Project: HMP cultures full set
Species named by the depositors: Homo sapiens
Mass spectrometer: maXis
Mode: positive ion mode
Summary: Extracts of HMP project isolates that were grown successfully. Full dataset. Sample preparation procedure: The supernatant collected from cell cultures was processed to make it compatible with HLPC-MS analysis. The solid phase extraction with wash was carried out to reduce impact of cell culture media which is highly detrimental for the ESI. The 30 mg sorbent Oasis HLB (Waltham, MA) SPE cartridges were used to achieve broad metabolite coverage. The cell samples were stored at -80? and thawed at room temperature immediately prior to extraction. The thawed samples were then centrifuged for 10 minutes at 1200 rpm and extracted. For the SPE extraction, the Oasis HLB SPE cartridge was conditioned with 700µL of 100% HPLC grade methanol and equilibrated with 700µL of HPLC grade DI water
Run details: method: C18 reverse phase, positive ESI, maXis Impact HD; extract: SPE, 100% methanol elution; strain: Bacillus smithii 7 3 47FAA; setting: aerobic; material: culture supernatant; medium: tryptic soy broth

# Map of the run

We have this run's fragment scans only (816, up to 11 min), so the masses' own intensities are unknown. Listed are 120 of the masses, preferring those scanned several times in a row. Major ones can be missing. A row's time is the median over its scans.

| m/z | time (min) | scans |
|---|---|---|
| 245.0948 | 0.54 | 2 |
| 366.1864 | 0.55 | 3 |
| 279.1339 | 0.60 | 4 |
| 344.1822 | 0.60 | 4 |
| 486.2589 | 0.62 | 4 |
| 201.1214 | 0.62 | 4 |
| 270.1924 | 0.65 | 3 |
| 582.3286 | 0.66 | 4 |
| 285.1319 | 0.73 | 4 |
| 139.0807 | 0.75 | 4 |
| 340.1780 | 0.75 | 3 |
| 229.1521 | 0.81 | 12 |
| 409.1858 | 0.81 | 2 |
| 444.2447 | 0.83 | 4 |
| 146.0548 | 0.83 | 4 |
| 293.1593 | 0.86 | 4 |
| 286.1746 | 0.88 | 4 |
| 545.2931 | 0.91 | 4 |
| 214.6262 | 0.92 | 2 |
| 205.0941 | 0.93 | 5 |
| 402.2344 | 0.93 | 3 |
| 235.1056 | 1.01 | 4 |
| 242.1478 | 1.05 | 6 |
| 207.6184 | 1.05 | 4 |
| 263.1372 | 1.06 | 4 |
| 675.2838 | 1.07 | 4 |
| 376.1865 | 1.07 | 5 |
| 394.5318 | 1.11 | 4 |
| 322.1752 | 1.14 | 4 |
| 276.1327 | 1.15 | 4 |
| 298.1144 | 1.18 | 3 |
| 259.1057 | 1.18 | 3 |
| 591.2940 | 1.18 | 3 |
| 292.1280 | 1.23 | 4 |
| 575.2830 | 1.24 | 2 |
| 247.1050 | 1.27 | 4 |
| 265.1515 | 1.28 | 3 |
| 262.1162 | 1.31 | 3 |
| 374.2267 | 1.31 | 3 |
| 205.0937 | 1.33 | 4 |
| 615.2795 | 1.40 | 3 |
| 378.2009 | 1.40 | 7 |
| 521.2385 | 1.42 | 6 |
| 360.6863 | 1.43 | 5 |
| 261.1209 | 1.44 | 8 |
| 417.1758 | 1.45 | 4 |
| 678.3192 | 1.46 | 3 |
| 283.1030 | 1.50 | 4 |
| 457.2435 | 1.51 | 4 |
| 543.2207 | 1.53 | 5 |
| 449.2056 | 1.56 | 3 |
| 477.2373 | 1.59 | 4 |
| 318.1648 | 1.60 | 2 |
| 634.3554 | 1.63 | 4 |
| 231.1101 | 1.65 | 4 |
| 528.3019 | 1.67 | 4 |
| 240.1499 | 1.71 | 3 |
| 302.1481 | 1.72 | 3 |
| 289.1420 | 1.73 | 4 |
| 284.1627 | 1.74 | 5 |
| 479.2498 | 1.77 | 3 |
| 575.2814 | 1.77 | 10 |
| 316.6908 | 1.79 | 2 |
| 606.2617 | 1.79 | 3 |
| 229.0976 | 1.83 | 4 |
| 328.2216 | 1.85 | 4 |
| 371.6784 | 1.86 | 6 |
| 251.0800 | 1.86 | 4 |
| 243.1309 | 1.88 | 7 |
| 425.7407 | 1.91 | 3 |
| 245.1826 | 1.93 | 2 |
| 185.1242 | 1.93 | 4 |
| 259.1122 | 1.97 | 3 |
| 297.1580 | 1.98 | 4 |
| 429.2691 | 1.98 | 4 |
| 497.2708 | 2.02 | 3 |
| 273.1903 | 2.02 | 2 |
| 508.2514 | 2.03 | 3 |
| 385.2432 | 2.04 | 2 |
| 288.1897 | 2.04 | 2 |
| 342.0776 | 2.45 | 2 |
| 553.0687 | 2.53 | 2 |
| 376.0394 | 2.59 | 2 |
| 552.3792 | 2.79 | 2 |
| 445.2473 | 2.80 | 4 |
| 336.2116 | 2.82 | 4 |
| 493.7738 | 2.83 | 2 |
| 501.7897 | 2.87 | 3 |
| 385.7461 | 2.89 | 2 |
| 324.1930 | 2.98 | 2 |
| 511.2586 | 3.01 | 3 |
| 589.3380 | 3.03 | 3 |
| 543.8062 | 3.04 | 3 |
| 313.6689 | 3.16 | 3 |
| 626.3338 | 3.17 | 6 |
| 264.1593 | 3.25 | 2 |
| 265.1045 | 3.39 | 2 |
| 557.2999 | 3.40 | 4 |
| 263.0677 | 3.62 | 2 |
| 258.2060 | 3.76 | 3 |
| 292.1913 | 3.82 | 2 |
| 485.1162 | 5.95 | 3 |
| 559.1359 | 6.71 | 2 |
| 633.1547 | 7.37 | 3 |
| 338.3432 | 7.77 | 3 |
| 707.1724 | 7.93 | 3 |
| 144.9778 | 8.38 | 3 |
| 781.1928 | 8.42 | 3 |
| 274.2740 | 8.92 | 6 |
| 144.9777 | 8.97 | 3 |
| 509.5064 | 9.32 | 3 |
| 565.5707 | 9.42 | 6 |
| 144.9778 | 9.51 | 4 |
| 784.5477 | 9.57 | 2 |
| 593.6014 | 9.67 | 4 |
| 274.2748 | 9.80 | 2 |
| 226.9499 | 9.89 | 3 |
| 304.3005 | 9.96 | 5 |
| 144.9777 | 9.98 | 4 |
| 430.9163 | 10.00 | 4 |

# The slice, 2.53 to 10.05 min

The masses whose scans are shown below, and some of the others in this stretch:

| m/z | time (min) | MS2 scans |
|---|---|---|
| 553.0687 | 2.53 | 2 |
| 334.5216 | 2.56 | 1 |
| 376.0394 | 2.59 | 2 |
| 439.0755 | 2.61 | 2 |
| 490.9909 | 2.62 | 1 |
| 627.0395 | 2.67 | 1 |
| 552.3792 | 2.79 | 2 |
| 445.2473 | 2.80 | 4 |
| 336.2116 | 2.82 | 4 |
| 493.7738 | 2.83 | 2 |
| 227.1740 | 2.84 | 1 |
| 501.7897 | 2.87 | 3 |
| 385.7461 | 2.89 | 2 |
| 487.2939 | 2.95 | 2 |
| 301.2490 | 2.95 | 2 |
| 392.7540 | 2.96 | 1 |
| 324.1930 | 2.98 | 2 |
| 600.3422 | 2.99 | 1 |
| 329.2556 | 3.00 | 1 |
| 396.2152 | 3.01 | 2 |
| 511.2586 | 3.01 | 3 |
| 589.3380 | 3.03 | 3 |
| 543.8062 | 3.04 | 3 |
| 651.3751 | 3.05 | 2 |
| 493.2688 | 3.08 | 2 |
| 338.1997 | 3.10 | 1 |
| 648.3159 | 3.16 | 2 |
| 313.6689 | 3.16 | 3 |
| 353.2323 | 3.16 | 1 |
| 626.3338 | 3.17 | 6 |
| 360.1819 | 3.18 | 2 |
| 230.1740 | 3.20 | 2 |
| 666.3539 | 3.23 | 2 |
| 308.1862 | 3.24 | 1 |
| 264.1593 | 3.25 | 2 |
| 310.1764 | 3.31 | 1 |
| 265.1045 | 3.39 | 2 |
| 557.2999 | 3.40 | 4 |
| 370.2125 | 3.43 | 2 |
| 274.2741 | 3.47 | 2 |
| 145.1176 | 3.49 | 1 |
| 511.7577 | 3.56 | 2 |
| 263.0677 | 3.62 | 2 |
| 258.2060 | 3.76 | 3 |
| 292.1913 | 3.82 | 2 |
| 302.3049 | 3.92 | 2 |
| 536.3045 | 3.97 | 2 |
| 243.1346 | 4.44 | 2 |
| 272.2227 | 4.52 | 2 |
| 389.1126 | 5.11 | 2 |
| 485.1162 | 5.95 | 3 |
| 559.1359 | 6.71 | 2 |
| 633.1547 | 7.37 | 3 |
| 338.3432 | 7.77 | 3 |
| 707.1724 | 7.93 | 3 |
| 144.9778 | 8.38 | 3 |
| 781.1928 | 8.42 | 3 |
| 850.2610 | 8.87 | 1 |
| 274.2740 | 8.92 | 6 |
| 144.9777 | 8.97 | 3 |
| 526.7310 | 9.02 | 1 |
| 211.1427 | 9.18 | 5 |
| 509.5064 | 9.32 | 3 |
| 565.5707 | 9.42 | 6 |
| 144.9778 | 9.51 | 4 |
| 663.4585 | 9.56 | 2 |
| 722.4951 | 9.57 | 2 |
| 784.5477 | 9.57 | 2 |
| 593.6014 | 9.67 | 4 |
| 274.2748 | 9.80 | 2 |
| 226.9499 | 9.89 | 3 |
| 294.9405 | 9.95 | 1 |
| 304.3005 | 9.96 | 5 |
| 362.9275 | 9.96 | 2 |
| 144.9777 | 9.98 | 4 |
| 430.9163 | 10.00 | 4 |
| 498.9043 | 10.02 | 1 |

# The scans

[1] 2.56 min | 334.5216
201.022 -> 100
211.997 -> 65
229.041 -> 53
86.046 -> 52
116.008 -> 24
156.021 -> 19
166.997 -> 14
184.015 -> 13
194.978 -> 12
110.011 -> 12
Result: No confident formula. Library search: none.

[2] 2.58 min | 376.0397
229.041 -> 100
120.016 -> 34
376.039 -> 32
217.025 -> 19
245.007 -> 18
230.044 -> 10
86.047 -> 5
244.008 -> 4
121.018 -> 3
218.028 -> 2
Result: Formula candidates: C16H11FN3O5S+, score 0.46. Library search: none.

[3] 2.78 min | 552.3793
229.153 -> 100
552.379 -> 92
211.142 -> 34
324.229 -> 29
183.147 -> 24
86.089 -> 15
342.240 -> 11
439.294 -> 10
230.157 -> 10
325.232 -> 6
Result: Likely formula C28H49N5O6 ([M+H]+, ion C28H50N5O6+).
Structure candidates for C28H49N5O6 [M+H]+, most likely first: CC(C)CC(N)C(=O)N1CCCC1C(=O)NC(CC(C)C)C(=O)N1CCCC1C(=O)NC(CC(C)C)C(=O)O, p=33% | CCC(C)C(N)C(=O)N1CCCC1C(=O)NC(C(=O)N1CCCC1C(=O)NC(C(=O)O)C(C)CC)C(C)CC (in silico), p=10% | something else, p=57%
Peak formulas, by exact mass: m/z 211.142 C11H19N2O2+ | m/z 229.153 C11H21N2O3+ | m/z 439.294 C27H39N2O3+ | m/z 552.379 precursor

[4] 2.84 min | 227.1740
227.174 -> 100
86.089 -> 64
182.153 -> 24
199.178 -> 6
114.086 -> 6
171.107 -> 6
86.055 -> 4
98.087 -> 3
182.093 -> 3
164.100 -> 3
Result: Ion formula C12H23N2O2+; adduct and structure open. A better scan would help confirm this.

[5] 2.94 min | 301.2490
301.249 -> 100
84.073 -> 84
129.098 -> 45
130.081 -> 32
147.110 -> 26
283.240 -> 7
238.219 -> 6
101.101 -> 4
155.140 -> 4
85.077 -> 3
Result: Likely formula C16H32N2O3 ([M+H]+, ion C16H33N2O3+). Some main peaks are unassigned, so the spectrum may be mixed.

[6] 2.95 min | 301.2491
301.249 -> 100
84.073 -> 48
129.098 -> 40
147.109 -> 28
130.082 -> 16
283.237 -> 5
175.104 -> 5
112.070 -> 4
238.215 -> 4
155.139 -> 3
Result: Likely formula C16H32N2O3 ([M+H]+, ion C16H33N2O3+). Some main peaks are unassigned, so the spectrum may be mixed.

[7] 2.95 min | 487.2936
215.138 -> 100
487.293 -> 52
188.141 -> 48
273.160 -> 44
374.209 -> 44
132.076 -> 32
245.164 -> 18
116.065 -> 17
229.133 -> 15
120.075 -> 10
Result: Likely formula C26H38N4O5 ([M+H]+, ion C26H39N4O5+).
Peak formulas, by exact mass: m/z 132.076 C4H10N3O2+ | m/z 215.138 C10H19N2O3+ | m/z 229.133 C14H17N2O+ | m/z 245.164 C15H21N2O+ | m/z 273.160 C16H21N2O2+ | m/z 487.293 precursor

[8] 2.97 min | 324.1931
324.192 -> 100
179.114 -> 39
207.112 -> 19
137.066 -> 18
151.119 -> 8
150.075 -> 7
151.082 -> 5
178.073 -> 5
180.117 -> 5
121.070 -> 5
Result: Best ion formula, uncertain: C16H26N3O4+. A better scan would help confirm this.
Peak formulas, by exact mass: m/z 150.075 C5H12NO4+ | m/z 178.073 C9H10N2O2+• | m/z 207.112 C11H15N2O2+ | m/z 324.192 precursor

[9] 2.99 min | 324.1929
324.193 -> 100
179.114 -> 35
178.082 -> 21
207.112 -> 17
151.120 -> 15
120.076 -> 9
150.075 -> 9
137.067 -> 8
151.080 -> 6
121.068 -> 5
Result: Likely formula C16H25N3O4 ([M+H]+, ion C16H26N3O4+). Class: Carboxylic acids and derivatives. A better scan would help confirm this.
Peak formulas, by exact mass: m/z 120.076 C3H10N3O2+ | m/z 150.075 C5H12NO4+ | m/z 178.082 C5H12N3O4+ | m/z 207.112 C11H15N2O2+ | m/z 324.193 precursor

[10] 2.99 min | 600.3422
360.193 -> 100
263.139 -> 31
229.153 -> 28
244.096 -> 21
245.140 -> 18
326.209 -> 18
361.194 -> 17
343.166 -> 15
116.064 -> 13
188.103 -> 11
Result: Best ion formula, uncertain: C28H50N5O7S+. A better scan would help confirm this.
Peak formulas, by exact mass: m/z 188.103 C7H14N3O3+ | m/z 229.153 C11H21N2O3+ | m/z 263.139 C14H19N2O3+

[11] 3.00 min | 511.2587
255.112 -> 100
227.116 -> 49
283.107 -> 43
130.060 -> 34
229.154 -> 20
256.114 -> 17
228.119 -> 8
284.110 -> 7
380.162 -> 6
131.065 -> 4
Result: Likely formula C27H34N4O6 ([M+H]+, ion C27H35N4O6+).
Peak formulas, by exact mass: m/z 130.060 C4H8N3O2+ | m/z 227.116 C14H15N2O+ | m/z 229.154 C11H21N2O3+ | m/z 255.112 C15H15N2O2+ | m/z 283.107 C16H15N2O3+

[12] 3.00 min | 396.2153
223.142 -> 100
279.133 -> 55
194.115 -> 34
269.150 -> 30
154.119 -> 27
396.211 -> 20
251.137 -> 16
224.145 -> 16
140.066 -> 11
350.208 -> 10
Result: Likely formula C19H29N3O6 ([M+H]+, ion C19H30N3O6+). Class: Carboxylic acids and derivatives.
Peak formulas, by exact mass: m/z 223.142 C12H19N2O2+ | m/z 251.137 C13H19N2O3+ | m/z 269.150 C13H21N2O4+ | m/z 279.133 C14H19N2O4+ | m/z 350.208 C18H28N3O4+ (loss of CH2O2) | m/z 396.211 precursor

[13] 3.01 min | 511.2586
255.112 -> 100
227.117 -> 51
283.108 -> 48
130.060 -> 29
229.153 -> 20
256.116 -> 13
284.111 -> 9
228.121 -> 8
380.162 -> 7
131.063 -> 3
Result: Likely formula C27H34N4O6 ([M+H]+, ion C27H35N4O6+).
Peak formulas, by exact mass: m/z 130.060 C4H8N3O2+ | m/z 227.117 C14H15N2O+ | m/z 229.153 C11H21N2O3+ | m/z 255.112 C15H15N2O2+ | m/z 283.108 C16H15N2O3+

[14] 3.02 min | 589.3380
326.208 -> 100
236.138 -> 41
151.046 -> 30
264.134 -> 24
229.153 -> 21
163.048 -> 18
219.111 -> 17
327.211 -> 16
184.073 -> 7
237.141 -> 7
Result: Likely formula C29H44N6O7 ([M+H]+, ion C29H45N6O7+).
Peak formulas, by exact mass: m/z 229.153 C11H21N2O3+ | m/z 236.138 C12H18N3O2+ | m/z 264.134 C13H18N3O3+

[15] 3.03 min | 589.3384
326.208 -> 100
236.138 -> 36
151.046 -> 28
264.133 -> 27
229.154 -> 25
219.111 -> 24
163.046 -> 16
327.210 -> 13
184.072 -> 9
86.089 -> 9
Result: Likely formula C29H44N6O7 ([M+H]+, ion C29H45N6O7+).
Peak formulas, by exact mass: m/z 184.072 C7H10N3O3+ | m/z 229.154 C11H21N2O3+ | m/z 236.138 C12H18N3O2+ | m/z 264.133 C13H18N3O3+

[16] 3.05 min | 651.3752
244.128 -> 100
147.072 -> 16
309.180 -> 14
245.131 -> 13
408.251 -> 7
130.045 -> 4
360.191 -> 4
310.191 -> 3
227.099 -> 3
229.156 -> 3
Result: Likely formula C31H50N6O9 ([M+H]+, ion C31H51N6O9+).
Peak formulas, by exact mass: m/z 244.128 C10H18N3O4+

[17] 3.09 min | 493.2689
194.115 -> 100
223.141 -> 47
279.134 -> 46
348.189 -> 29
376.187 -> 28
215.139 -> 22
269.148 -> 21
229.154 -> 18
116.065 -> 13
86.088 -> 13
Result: Likely formula C24H36N4O7 ([M+H]+, ion C24H37N4O7+).
Peak formulas, by exact mass: m/z 215.139 C10H19N2O3+ | m/z 229.154 C11H21N2O3+ | m/z 269.148 C13H21N2O4+ | m/z 279.134 C14H19N2O4+ | m/z 348.189 C18H26N3O4+ | m/z 376.187 C19H26N3O5+

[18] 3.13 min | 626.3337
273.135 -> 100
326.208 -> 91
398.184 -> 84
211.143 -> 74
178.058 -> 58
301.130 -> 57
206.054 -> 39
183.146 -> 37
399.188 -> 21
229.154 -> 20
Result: Likely formula C31H43N7O7 ([M+H]+, ion C31H44N7O7+). Class: Carboxylic acids and derivatives.
Peak formulas, by exact mass: m/z 211.143 C11H19N2O2+ | m/z 229.154 C11H21N2O3+ | m/z 398.184 C20H24N5O4+

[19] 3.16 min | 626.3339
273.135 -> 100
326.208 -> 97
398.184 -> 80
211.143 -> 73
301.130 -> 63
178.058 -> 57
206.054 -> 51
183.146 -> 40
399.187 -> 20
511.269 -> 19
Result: Likely formula C31H43N7O7 ([M+H]+, ion C31H44N7O7+). Class: Carboxylic acids and derivatives.
Peak formulas, by exact mass: m/z 211.143 C11H19N2O2+ | m/z 273.135 C14H17N4O2+ | m/z 398.184 C20H24N5O4+

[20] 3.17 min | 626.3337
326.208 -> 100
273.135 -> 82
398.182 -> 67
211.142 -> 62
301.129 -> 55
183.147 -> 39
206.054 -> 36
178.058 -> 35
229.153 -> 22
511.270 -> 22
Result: Likely formula C31H43N7O7 ([M+H]+, ion C31H44N7O7+). Class: Carboxylic acids and derivatives.
Peak formulas, by exact mass: m/z 229.153 C11H21N2O3+ | m/z 398.182 C20H24N5O4+

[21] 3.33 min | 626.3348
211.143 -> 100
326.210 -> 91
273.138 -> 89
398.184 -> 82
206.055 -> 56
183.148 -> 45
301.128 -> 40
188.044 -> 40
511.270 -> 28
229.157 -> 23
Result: Likely formula C31H43N7O7 ([M+H]+, ion C31H44N7O7+).
Peak formulas, by exact mass: m/z 183.148 C10H19N2O+ | m/z 206.055 C9H8N3O3+ | m/z 211.143 C11H19N2O2+

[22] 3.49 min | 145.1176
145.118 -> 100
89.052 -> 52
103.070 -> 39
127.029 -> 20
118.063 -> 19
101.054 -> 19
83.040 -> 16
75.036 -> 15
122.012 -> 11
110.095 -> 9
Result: Precursor loses C3H6 to 103.070. No confident formula. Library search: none.

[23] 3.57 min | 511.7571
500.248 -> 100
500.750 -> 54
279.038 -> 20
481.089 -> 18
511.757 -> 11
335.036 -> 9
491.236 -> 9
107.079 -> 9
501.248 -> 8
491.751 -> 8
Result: No confident formula. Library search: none.

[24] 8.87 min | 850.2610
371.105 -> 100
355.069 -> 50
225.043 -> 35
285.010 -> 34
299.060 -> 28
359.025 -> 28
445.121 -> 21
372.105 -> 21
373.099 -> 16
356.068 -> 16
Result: Reads as siloxane background ion.

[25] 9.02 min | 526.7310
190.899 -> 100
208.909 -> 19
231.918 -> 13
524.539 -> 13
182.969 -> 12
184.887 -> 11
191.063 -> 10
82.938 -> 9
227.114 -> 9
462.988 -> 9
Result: Reads as inorganic or metal-containing ion. A better scan would help confirm this.

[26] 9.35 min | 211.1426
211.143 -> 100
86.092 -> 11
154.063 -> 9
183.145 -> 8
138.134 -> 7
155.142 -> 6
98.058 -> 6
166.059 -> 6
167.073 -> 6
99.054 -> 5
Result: Ion formula C11H19N2O2+; adduct and structure open. A better scan would help confirm this.

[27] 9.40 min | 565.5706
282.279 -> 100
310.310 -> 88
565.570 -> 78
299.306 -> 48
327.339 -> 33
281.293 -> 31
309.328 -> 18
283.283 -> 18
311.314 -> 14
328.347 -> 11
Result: [M+H]+ of C36H72N2O2; probably N-[2-(hexadecanoylamino)ethyl]octadecanamide, CCCCCCCCCCCCCCCCCC(=O)NCCNC(=O)CCCCCCCCCCCCCCC or a near isomer.
Peak formulas, by exact mass: m/z 281.293 C18H37N2+ | m/z 282.279 C18H36NO+ | m/z 299.306 C18H39N2O+ | m/z 309.328 C20H41N2+ | m/z 310.310 C20H40NO+ | m/z 327.339 C20H43N2O+ | m/z 565.570 precursor

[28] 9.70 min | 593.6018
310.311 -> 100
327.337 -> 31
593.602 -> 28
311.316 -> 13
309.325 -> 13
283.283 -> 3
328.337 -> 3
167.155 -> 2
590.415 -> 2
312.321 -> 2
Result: [M+H]+ of C38H76N2O2; probably CCCCCCCCCCCCCCCCCC(=O)NCCNC(=O)CCCCCCCCCCCCCCCCC or a near isomer. Class: Fatty Acyls.
Peak formulas, by exact mass: m/z 309.325 C20H41N2+ | m/z 310.311 C20H40NO+ | m/z 327.337 C20H43N2O+ | m/z 593.602 precursor

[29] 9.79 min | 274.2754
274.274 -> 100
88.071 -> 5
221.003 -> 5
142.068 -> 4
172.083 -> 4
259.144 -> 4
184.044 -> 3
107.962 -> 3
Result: Best ion formula, uncertain: C16H36NO2+. A better scan would help confirm this.

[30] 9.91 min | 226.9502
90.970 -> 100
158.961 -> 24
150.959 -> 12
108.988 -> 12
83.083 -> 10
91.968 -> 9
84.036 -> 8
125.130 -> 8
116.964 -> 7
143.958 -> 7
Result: Best ion formula, uncertain: C5H7O4S3+. Some main peaks are unassigned, so the spectrum may be mixed.

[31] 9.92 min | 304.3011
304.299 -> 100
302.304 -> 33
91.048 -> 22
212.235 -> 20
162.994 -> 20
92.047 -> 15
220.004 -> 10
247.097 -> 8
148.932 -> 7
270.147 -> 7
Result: Ion formula C21H38N+; adduct and structure open. A better scan would help confirm this.

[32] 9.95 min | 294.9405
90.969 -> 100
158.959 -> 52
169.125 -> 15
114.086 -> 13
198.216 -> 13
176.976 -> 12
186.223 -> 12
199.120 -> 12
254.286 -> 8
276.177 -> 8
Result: Reads as salt cluster ion. A better scan would help confirm this.

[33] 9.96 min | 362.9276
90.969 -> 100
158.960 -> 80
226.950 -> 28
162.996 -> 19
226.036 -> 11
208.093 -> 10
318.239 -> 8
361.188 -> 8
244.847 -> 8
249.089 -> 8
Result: Reads as salt cluster ion. A better scan would help confirm this.

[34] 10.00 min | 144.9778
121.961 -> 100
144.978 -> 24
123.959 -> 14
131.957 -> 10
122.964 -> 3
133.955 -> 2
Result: Reads as inorganic or metal-containing ion. A better scan would help confirm this.

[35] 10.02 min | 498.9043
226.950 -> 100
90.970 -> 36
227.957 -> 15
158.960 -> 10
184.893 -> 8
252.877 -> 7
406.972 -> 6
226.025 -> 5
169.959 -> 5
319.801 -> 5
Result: Reads as salt cluster ion.

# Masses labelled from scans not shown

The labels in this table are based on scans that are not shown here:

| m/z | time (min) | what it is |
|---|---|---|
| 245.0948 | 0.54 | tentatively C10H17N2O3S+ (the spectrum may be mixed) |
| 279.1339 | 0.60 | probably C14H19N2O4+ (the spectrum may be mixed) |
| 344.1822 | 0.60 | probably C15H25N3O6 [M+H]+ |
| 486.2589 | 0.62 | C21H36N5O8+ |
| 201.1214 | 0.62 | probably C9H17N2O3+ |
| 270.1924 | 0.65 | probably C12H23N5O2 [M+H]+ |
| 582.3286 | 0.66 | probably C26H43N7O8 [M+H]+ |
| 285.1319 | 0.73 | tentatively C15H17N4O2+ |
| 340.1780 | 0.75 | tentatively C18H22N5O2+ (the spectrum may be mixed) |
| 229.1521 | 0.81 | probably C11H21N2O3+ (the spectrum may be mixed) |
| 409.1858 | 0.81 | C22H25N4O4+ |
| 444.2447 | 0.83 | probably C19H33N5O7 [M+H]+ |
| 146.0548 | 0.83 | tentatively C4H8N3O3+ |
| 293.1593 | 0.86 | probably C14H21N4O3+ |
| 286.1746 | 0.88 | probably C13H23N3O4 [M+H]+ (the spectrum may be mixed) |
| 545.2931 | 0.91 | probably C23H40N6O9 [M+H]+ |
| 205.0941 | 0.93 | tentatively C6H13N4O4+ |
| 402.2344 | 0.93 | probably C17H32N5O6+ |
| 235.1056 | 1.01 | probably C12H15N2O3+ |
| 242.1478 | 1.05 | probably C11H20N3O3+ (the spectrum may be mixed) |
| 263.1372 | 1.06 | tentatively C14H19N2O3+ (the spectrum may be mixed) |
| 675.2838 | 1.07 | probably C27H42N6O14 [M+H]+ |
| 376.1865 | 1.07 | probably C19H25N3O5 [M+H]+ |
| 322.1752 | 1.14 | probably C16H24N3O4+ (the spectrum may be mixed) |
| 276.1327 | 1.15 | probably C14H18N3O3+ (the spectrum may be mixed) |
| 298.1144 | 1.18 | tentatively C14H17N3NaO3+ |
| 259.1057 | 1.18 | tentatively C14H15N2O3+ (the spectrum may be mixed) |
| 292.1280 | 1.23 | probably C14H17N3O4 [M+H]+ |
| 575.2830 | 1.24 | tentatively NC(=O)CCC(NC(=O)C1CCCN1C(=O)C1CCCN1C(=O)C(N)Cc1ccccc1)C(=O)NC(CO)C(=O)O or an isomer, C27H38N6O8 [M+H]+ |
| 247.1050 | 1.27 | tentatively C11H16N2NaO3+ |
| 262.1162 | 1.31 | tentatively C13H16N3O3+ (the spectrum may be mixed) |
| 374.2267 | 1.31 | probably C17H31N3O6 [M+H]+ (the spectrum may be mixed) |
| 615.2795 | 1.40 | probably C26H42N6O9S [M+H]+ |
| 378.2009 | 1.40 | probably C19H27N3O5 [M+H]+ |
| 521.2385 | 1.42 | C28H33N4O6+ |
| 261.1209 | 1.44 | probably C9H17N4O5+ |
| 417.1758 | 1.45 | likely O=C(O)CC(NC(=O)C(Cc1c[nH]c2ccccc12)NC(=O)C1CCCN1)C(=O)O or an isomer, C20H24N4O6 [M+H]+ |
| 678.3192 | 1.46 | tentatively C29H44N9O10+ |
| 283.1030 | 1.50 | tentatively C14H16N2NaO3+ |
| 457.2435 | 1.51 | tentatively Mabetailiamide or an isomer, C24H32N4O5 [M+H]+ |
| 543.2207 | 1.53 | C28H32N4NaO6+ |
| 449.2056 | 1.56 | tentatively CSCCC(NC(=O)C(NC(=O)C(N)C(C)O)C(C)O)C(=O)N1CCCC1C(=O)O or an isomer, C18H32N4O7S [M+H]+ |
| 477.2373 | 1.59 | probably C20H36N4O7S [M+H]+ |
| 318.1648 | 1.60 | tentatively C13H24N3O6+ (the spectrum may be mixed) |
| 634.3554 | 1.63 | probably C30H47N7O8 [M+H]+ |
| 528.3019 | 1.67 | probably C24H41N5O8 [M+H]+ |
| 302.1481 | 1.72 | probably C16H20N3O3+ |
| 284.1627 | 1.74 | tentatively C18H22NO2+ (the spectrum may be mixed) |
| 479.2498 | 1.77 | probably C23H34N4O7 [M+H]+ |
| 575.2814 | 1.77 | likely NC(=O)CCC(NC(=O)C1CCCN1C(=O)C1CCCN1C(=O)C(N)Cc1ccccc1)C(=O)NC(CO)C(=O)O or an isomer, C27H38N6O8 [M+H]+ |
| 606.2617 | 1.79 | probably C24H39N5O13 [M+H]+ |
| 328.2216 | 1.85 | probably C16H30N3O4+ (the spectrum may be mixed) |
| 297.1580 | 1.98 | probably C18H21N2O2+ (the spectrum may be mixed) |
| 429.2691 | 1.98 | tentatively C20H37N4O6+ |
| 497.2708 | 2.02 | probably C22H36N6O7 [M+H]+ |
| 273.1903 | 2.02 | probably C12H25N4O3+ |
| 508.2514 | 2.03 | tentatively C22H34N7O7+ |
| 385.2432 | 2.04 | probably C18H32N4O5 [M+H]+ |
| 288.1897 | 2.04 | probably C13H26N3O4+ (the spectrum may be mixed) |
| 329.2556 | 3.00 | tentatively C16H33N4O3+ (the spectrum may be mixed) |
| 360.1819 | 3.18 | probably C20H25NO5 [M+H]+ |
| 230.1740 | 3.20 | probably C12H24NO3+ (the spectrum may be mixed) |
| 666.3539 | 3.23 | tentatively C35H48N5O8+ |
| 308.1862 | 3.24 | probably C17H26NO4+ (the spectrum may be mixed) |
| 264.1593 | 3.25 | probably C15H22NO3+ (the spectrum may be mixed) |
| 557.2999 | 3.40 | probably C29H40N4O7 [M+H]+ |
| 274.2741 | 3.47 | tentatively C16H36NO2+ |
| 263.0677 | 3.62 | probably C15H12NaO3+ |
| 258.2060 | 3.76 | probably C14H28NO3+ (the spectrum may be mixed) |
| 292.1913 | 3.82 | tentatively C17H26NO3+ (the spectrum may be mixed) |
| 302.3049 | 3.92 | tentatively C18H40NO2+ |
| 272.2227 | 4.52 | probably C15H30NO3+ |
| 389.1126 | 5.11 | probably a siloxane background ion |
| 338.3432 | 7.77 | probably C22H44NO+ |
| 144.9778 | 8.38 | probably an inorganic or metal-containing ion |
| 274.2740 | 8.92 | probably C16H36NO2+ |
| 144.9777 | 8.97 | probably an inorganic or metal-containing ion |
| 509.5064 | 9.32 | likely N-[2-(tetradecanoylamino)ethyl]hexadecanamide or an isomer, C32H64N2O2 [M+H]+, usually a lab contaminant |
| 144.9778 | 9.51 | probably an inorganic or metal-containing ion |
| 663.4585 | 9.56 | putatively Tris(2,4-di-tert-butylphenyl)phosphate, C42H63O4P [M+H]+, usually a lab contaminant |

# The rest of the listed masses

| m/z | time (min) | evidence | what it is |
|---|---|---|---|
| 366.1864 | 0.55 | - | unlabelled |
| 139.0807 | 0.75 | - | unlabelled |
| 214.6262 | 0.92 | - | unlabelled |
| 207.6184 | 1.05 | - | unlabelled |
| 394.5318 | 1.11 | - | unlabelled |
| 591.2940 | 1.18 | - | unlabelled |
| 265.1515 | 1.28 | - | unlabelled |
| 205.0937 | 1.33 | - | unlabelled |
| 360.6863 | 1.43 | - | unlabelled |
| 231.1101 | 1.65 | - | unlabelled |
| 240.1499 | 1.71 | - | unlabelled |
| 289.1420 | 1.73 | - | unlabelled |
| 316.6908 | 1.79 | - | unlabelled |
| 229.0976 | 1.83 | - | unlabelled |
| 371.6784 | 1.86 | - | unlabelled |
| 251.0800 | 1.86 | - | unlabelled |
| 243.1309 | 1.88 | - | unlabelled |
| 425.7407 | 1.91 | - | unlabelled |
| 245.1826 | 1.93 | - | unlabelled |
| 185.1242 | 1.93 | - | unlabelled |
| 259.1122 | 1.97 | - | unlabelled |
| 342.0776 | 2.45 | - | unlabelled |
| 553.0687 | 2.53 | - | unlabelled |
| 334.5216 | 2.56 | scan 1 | unlabelled |
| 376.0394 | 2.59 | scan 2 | unlabelled |
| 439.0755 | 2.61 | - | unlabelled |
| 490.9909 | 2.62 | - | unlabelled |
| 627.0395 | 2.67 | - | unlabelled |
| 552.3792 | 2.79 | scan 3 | probably C28H49N5O6 [M+H]+ |
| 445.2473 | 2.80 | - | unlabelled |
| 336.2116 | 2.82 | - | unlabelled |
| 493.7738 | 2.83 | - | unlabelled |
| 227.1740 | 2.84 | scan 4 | probably C12H23N2O2+ |
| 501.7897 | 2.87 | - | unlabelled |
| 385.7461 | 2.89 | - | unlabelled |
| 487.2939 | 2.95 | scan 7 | probably C26H38N4O5 [M+H]+ |
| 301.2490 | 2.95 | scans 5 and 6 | probably C16H32N2O3 [M+H]+ (the spectrum may be mixed) |
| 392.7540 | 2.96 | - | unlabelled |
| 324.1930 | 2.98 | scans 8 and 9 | probably C16H25N3O4 [M+H]+ |
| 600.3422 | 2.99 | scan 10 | tentatively C28H50N5O7S+ |
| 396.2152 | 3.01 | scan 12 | probably C19H29N3O6 [M+H]+ |
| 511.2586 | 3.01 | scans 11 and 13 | probably C27H34N4O6 [M+H]+ |
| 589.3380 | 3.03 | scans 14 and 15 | probably C29H44N6O7 [M+H]+ |
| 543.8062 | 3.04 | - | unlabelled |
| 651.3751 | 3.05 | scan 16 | probably C31H50N6O9 [M+H]+ |
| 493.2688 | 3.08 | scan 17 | probably C24H36N4O7 [M+H]+ |
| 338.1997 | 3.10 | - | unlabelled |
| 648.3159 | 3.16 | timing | probably [M+Na]+ of the molecule that gives 626.3338 (C31H43N7O7) |
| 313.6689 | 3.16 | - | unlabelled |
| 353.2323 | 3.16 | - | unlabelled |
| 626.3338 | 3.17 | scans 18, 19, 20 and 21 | probably C31H43N7O7 [M+H]+ |
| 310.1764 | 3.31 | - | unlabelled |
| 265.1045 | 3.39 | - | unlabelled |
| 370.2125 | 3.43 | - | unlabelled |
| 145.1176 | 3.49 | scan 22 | unlabelled |
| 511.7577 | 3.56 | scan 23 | unlabelled |
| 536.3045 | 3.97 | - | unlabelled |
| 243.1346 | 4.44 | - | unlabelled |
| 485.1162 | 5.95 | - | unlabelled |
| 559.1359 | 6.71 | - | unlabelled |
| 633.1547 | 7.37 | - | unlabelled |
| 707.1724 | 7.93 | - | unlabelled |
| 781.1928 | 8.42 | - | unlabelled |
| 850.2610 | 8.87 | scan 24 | probably a siloxane background ion |
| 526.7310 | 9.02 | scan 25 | probably an inorganic or metal-containing ion |
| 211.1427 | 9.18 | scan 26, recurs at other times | probably C11H19N2O2+ (perhaps background, or a peak's tail) |
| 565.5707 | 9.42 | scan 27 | likely N-[2-(hexadecanoylamino)ethyl]octadecanamide or an isomer, C36H72N2O2 [M+H]+, usually a lab contaminant |
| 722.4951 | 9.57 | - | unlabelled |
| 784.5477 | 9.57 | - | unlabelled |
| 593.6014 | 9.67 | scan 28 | likely CCCCCCCCCCCCCCCCCC(=O)NCCNC(=O)CCCCCCCCCCCCCCCCC or an isomer, C38H76N2O2 [M+H]+, usually a lab contaminant |
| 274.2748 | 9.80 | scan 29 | tentatively C16H36NO2+ |
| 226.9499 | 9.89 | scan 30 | tentatively C5H7O4S3+ (the spectrum may be mixed) |
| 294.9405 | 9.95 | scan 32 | probably a salt cluster ion |
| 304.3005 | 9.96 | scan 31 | probably C21H38N+ |
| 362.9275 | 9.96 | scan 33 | probably a salt cluster ion |
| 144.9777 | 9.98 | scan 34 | probably an inorganic or metal-containing ion |
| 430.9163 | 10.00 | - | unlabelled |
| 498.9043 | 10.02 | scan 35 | probably a salt cluster ion |

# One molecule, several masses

- At 3.17 min, 2 masses probably come from one molecule, C31H43N7O7: 626.3338 [M+H]+ and 648.3159 [M+Na]+.